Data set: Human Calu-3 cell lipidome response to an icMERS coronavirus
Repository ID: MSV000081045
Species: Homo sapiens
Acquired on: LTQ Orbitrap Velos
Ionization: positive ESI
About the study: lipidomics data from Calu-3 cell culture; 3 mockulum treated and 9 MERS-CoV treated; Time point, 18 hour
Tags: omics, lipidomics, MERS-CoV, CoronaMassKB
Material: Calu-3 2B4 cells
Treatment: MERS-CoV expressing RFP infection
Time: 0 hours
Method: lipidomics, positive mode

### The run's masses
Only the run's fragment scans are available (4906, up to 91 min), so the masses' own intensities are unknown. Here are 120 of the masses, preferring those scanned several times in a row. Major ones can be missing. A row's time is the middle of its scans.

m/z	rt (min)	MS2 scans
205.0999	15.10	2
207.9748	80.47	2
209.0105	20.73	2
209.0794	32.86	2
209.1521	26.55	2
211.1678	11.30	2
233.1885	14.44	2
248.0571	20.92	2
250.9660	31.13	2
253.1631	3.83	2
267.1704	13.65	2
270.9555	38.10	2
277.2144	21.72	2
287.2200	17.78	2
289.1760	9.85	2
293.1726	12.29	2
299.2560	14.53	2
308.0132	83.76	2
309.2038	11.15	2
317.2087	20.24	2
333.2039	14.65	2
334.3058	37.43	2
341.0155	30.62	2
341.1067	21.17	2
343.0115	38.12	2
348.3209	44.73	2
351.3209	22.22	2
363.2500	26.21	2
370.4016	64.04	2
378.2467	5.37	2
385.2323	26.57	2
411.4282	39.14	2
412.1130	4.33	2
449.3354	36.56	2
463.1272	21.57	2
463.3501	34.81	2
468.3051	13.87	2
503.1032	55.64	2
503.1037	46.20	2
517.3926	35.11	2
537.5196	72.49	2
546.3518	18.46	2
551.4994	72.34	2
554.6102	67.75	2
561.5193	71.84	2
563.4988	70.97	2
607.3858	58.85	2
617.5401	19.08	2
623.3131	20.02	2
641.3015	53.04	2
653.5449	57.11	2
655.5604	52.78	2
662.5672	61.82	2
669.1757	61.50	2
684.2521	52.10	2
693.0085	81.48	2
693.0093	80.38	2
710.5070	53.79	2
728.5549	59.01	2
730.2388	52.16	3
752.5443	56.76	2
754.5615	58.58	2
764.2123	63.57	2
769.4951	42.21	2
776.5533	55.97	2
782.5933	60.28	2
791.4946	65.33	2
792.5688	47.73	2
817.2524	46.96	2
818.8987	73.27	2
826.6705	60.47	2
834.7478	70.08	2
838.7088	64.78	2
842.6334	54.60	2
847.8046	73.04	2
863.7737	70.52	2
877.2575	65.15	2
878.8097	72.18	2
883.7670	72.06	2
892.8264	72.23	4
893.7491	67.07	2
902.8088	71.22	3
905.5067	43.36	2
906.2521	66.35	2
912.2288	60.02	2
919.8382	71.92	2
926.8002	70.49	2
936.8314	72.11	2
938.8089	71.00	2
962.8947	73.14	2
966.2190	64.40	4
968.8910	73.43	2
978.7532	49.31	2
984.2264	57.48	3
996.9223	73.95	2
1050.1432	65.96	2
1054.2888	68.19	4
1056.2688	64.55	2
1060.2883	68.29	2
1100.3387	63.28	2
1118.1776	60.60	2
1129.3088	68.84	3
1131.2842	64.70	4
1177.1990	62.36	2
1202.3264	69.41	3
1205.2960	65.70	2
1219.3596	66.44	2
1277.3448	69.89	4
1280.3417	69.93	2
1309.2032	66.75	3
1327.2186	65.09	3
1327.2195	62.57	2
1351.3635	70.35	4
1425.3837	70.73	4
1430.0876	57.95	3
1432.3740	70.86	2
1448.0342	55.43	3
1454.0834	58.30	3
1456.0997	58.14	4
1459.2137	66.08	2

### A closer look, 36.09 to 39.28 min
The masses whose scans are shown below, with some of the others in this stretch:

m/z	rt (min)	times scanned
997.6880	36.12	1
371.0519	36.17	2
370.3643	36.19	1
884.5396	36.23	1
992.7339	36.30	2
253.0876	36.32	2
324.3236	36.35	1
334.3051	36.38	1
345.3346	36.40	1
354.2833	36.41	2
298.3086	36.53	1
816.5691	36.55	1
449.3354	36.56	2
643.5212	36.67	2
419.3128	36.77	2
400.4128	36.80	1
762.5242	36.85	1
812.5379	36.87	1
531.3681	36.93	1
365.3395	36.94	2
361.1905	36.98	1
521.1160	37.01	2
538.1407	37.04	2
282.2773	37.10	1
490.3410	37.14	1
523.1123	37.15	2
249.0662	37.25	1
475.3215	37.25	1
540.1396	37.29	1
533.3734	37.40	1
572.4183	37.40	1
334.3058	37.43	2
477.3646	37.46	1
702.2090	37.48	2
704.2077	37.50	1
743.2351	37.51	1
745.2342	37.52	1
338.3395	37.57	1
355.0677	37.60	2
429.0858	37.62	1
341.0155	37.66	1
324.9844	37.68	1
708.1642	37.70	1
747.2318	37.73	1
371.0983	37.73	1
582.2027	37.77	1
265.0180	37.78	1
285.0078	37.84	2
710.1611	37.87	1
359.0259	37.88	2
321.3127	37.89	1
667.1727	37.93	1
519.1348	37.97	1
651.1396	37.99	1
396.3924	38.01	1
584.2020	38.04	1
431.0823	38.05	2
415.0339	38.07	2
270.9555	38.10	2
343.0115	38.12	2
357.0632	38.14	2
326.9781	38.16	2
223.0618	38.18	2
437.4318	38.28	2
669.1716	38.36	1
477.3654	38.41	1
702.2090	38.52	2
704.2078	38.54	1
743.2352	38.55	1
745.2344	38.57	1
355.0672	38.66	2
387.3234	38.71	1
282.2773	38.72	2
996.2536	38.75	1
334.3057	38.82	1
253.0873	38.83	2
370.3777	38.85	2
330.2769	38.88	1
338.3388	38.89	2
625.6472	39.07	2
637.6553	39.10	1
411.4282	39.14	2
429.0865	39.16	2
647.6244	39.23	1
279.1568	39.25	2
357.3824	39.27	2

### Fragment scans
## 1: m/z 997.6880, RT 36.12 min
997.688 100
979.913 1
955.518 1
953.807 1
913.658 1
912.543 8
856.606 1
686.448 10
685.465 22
Best ion formula, uncertain: C57H98NaO12+.
Peaks: m/z 685.465 C41H65O8+; m/z 997.688 precursor

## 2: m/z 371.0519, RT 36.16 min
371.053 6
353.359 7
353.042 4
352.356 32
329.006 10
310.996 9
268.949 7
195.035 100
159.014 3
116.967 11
Likely metal adduct ion. Confidence 0.78.

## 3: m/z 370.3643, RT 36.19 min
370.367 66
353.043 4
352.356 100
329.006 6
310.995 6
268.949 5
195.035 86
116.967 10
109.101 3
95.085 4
Likely formula C23H47NO2 ([M+H]+, ion C23H48NO2+). Confidence 0.95.
Peaks: m/z 352.356 C23H46NO+ (loss of H2O); m/z 370.367 precursor

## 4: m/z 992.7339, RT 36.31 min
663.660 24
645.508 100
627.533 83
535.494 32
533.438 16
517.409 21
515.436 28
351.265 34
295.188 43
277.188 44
Best ion formula, uncertain: C57H102NO12+. A better scan would help confirm this. Confidence 0.72.
Peaks: m/z 517.409 C29H57O7+; m/z 627.533 C41H71O4+; m/z 645.508 C40H69O6+

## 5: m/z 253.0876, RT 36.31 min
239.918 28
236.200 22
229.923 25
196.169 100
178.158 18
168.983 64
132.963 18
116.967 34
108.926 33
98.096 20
No annotation.

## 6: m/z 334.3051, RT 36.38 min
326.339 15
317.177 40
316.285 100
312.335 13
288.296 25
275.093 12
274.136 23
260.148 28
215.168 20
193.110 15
Best ion formula, uncertain: C20H41NNaO+. Another ion of the same compound would help confirm this. Much of the strong signal is not assigned to this ion.

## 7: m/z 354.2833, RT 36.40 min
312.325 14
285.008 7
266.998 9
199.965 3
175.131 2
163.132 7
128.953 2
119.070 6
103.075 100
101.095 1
Best ion formula, uncertain: C17H40NO6+. Confidence 0.68. Likely class: Organooxygen compounds.
Structure candidates for C17H36O6 [M+NH4]+, most likely first: CCCCOCCOCCOCOCCOCCOCCCC: 31%; none of these: 69%
Peaks: m/z 103.075 C5H11O2+; m/z 119.070 C5H11O3+; m/z 163.132 C8H19O3+ (loss of C9H21NO3)

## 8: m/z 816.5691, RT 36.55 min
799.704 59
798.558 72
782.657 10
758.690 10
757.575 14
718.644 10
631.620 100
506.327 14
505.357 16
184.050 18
Best ion formula, uncertain: C44H83NO10P+. A better scan would help confirm this.

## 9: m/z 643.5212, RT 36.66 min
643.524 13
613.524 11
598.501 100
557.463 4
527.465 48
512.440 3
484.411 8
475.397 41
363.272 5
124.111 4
Likely inorganic or metal-containing ion. A better scan would help confirm this. Confidence 0.78.

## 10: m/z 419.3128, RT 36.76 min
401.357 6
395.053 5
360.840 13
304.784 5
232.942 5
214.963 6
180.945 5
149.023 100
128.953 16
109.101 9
The ion is C26H43O4+. Confidence 0.95. Likely class: Benzene and substituted derivatives. A better scan would help confirm this.
Structure candidates for C26H42O4 [M+H]+, most likely first: Diisononyl phthalate, CC(C)CCCCCCOC(=O)c1ccccc1C(=O)OCCCCCCC(C)C: 27%; Dinonyl phthalate, CCCCCCCCCOC(=O)c1ccccc1C(=O)OCCCCCCCCC: 5%; Octyl decyl phthalate, CCCCCCCCCCOC(=O)c1ccccc1C(=O)OCCCCCCCC: 5%; 2-(2-methylheptadecan-9-yloxycarbonyl)benzoic acid, CCCCCCCCC(CCCCCCC(C)C)OC(=O)c1ccccc1C(=O)O: 3%; none of these: 60%
Peaks: m/z 109.101 C8H13+; m/z 149.023 C8H5O3+

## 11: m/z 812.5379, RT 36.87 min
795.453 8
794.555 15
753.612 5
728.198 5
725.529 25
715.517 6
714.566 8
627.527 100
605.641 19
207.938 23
The ion is C44H79NO10P+. Confidence 0.97. Likely class: Glycerophospholipids.
Peaks: m/z 714.566 C44H76NO6+ (loss of H3PO4)

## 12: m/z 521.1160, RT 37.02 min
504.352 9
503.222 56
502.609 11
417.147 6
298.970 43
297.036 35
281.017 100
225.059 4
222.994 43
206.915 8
Likely siloxane background ion. A better scan would help confirm this. Confidence 0.91.

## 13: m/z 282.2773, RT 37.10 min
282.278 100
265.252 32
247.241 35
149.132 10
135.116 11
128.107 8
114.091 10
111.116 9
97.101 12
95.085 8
A weak lead: FA 18:1 amide, C18H35NO, [M+H]+. Confidence 0.61.
Peaks: m/z 95.085 C7H11+ (loss of C11H25NO); m/z 97.101 C7H13+ (loss of C11H23NO); m/z 111.116 C8H15+ (loss of C10H21NO); m/z 114.091 C6H12NO+ (loss of C12H24); m/z 128.107 C7H14NO+ (loss of C11H22); m/z 135.116 C10H15+; m/z 149.132 C11H17+; m/z 247.241 C18H31+ (loss of H2O + NH3); m/z 265.252 C18H33O+ (loss of NH3); m/z 282.278 precursor

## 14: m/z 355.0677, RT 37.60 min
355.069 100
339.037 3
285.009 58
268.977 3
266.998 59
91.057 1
Likely siloxane background ion. Confidence 0.95.

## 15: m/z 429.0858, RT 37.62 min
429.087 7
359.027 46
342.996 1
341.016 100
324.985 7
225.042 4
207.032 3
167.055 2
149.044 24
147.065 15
Likely siloxane background ion. Confidence 0.95.

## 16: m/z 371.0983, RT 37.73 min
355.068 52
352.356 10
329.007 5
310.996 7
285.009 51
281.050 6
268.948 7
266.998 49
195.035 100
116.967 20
Likely siloxane background ion. Confidence 0.95.

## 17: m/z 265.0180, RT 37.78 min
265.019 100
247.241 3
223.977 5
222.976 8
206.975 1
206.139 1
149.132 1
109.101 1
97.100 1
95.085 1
Not annotated.

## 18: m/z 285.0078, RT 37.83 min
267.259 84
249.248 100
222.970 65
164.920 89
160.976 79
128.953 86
Likely inorganic or metal-containing ion. Confidence 0.65.

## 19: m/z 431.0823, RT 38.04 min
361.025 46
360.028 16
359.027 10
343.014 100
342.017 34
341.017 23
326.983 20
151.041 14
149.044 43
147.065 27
Likely metal adduct ion. Confidence 0.54.

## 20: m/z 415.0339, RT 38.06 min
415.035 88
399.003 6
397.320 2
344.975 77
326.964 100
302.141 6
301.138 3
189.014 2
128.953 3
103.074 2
Likely inorganic or metal-containing ion. Confidence 0.80.

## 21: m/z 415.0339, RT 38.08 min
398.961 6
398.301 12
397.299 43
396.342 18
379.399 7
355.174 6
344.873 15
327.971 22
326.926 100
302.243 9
Likely inorganic or metal-containing ion. A better scan would help confirm this. Confidence 0.78.

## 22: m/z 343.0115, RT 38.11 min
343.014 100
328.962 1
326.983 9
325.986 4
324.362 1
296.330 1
Neutral losses: NH3 to 325.986. Formula candidates: C16H9Cl2N4O+ 0.41.

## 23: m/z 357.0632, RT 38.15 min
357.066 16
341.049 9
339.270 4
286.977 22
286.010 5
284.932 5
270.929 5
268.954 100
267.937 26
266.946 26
Likely inorganic or metal-containing ion. Confidence 0.65.

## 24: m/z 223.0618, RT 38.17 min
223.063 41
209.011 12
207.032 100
Likely siloxane background ion. Confidence 0.95.

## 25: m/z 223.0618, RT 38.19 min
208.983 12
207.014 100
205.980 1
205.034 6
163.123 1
Likely siloxane background ion. A better scan would help confirm this. Confidence 0.93.

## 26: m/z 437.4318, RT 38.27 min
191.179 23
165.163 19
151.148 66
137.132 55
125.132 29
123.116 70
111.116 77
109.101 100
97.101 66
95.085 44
Likely formula C29H56O2 ([M+H]+, ion C29H57O2+). Confidence 0.86.
Peaks: m/z 95.085 C7H11+; m/z 97.101 C7H13+; m/z 109.101 C8H13+; m/z 111.116 C8H15+; m/z 123.116 C9H15+; m/z 125.132 C9H17+; m/z 137.132 C10H17+; m/z 151.148 C11H19+; m/z 165.163 C12H21+; m/z 191.179 C14H23+

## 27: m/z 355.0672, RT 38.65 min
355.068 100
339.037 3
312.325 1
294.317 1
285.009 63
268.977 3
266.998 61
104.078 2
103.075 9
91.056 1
Likely siloxane background ion. Confidence 0.95.

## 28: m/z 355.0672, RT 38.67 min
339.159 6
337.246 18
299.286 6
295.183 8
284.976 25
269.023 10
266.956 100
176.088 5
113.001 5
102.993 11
Likely siloxane background ion. A better scan would help confirm this. Confidence 0.93.

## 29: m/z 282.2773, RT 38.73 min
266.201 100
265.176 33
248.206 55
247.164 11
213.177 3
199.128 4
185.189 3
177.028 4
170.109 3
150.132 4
Best ion formula, uncertain: C18H36NO+. Much of the strong signal is not assigned to this ion.

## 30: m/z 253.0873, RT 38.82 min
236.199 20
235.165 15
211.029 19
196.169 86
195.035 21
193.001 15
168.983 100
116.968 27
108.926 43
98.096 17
Unknown.

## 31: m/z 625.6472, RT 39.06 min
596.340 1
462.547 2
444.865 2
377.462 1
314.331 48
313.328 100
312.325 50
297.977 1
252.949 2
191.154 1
Best ion formula, uncertain: C40H83N2O2+. The selected precursor is its M+2 isotope peak.

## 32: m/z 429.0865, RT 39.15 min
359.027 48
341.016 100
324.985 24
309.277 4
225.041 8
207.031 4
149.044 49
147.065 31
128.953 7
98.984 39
Likely siloxane background ion. Confidence 0.95.

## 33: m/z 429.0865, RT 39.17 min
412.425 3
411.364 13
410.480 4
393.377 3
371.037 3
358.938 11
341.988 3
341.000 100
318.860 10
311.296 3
Likely siloxane background ion. A better scan would help confirm this. Confidence 0.93.

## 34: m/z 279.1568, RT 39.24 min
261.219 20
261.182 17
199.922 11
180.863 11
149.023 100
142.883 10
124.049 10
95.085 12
Likely formula C16H22O4 ([M+H]+, ion C16H23O4+). Confidence 0.92. Likely class: Benzene and substituted derivatives. A better scan would help confirm this.
Peaks: m/z 95.085 C7H11+ (loss of C9H12O4); m/z 149.023 C8H5O3+ (loss of C8H18O)

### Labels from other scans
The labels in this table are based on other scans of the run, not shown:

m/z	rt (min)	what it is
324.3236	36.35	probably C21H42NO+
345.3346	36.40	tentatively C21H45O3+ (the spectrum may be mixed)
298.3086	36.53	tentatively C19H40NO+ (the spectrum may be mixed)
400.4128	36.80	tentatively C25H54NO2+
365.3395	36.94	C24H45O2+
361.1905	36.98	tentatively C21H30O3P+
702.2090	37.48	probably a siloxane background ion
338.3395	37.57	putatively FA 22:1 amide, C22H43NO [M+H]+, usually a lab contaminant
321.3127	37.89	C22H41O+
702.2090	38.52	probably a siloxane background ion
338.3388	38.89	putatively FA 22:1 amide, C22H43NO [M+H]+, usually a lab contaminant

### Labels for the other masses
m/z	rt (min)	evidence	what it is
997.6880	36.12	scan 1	tentatively C57H98NaO12+
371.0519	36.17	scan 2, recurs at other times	probably a metal adduct ion (perhaps background, or a peak's tail)
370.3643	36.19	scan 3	probably C23H47NO2 [M+H]+
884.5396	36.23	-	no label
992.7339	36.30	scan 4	tentatively C57H102NO12+
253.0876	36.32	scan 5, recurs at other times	no label (perhaps background, or a peak's tail)
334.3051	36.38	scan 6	tentatively C20H41NNaO+ (the spectrum may be mixed)
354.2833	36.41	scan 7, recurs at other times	tentatively C17H40NO6+ (perhaps background, or a peak's tail)
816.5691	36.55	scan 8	tentatively C44H83NO10P+
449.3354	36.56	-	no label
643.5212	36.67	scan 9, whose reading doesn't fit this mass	no label
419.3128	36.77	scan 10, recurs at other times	probably C26H43O4+ (perhaps background, or a peak's tail)
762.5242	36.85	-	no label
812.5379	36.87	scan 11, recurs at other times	C44H79NO10P+ (perhaps background, or a peak's tail)
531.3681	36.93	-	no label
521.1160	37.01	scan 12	probably a siloxane background ion
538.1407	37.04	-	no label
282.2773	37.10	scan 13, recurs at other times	tentatively FA 18:1 amide, C18H35NO [M+H]+, usually a lab contaminant (perhaps background, or a peak's tail)
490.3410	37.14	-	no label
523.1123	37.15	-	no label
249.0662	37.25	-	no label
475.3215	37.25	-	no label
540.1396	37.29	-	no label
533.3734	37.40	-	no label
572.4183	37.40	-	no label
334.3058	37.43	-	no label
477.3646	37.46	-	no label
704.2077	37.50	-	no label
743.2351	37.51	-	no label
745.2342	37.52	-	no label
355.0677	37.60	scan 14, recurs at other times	probably a siloxane background ion (perhaps background, or a peak's tail)
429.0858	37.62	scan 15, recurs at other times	probably a siloxane background ion (perhaps background, or a peak's tail)
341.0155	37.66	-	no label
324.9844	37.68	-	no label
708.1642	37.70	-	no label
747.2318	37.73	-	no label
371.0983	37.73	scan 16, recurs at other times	probably a siloxane background ion (perhaps background, or a peak's tail)
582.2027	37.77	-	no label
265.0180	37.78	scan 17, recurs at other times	no label (perhaps background, or a peak's tail)
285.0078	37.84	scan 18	probably an inorganic or metal-containing ion
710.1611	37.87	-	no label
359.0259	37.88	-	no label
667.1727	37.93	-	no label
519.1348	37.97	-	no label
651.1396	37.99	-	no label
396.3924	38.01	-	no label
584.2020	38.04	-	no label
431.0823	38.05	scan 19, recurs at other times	probably a metal adduct ion (perhaps background, or a peak's tail)
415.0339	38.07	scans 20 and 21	probably an inorganic or metal-containing ion
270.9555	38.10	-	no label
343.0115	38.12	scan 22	no label
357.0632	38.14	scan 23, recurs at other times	probably an inorganic or metal-containing ion (perhaps background, or a peak's tail)
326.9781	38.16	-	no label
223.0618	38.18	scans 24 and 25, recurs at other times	probably a siloxane background ion (perhaps background, or a peak's tail)
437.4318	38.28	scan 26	probably C29H56O2 [M+H]+
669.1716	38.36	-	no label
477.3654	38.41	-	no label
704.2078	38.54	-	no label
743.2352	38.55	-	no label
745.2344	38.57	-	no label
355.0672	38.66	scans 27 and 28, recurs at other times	probably a siloxane background ion (perhaps background, or a peak's tail)
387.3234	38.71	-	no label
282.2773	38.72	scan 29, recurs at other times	tentatively C18H36NO+ (the spectrum may be mixed) (perhaps background, or a peak's tail)
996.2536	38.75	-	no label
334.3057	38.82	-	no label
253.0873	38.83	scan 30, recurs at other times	no label (perhaps background, or a peak's tail)
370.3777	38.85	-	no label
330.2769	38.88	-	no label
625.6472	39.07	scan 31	perhaps an isotope peak of C40H83N2O2+
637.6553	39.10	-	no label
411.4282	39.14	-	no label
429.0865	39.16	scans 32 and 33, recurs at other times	probably a siloxane background ion (perhaps background, or a peak's tail)
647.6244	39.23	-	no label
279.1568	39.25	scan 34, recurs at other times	probably C16H22O4 [M+H]+ (perhaps background, or a peak's tail)
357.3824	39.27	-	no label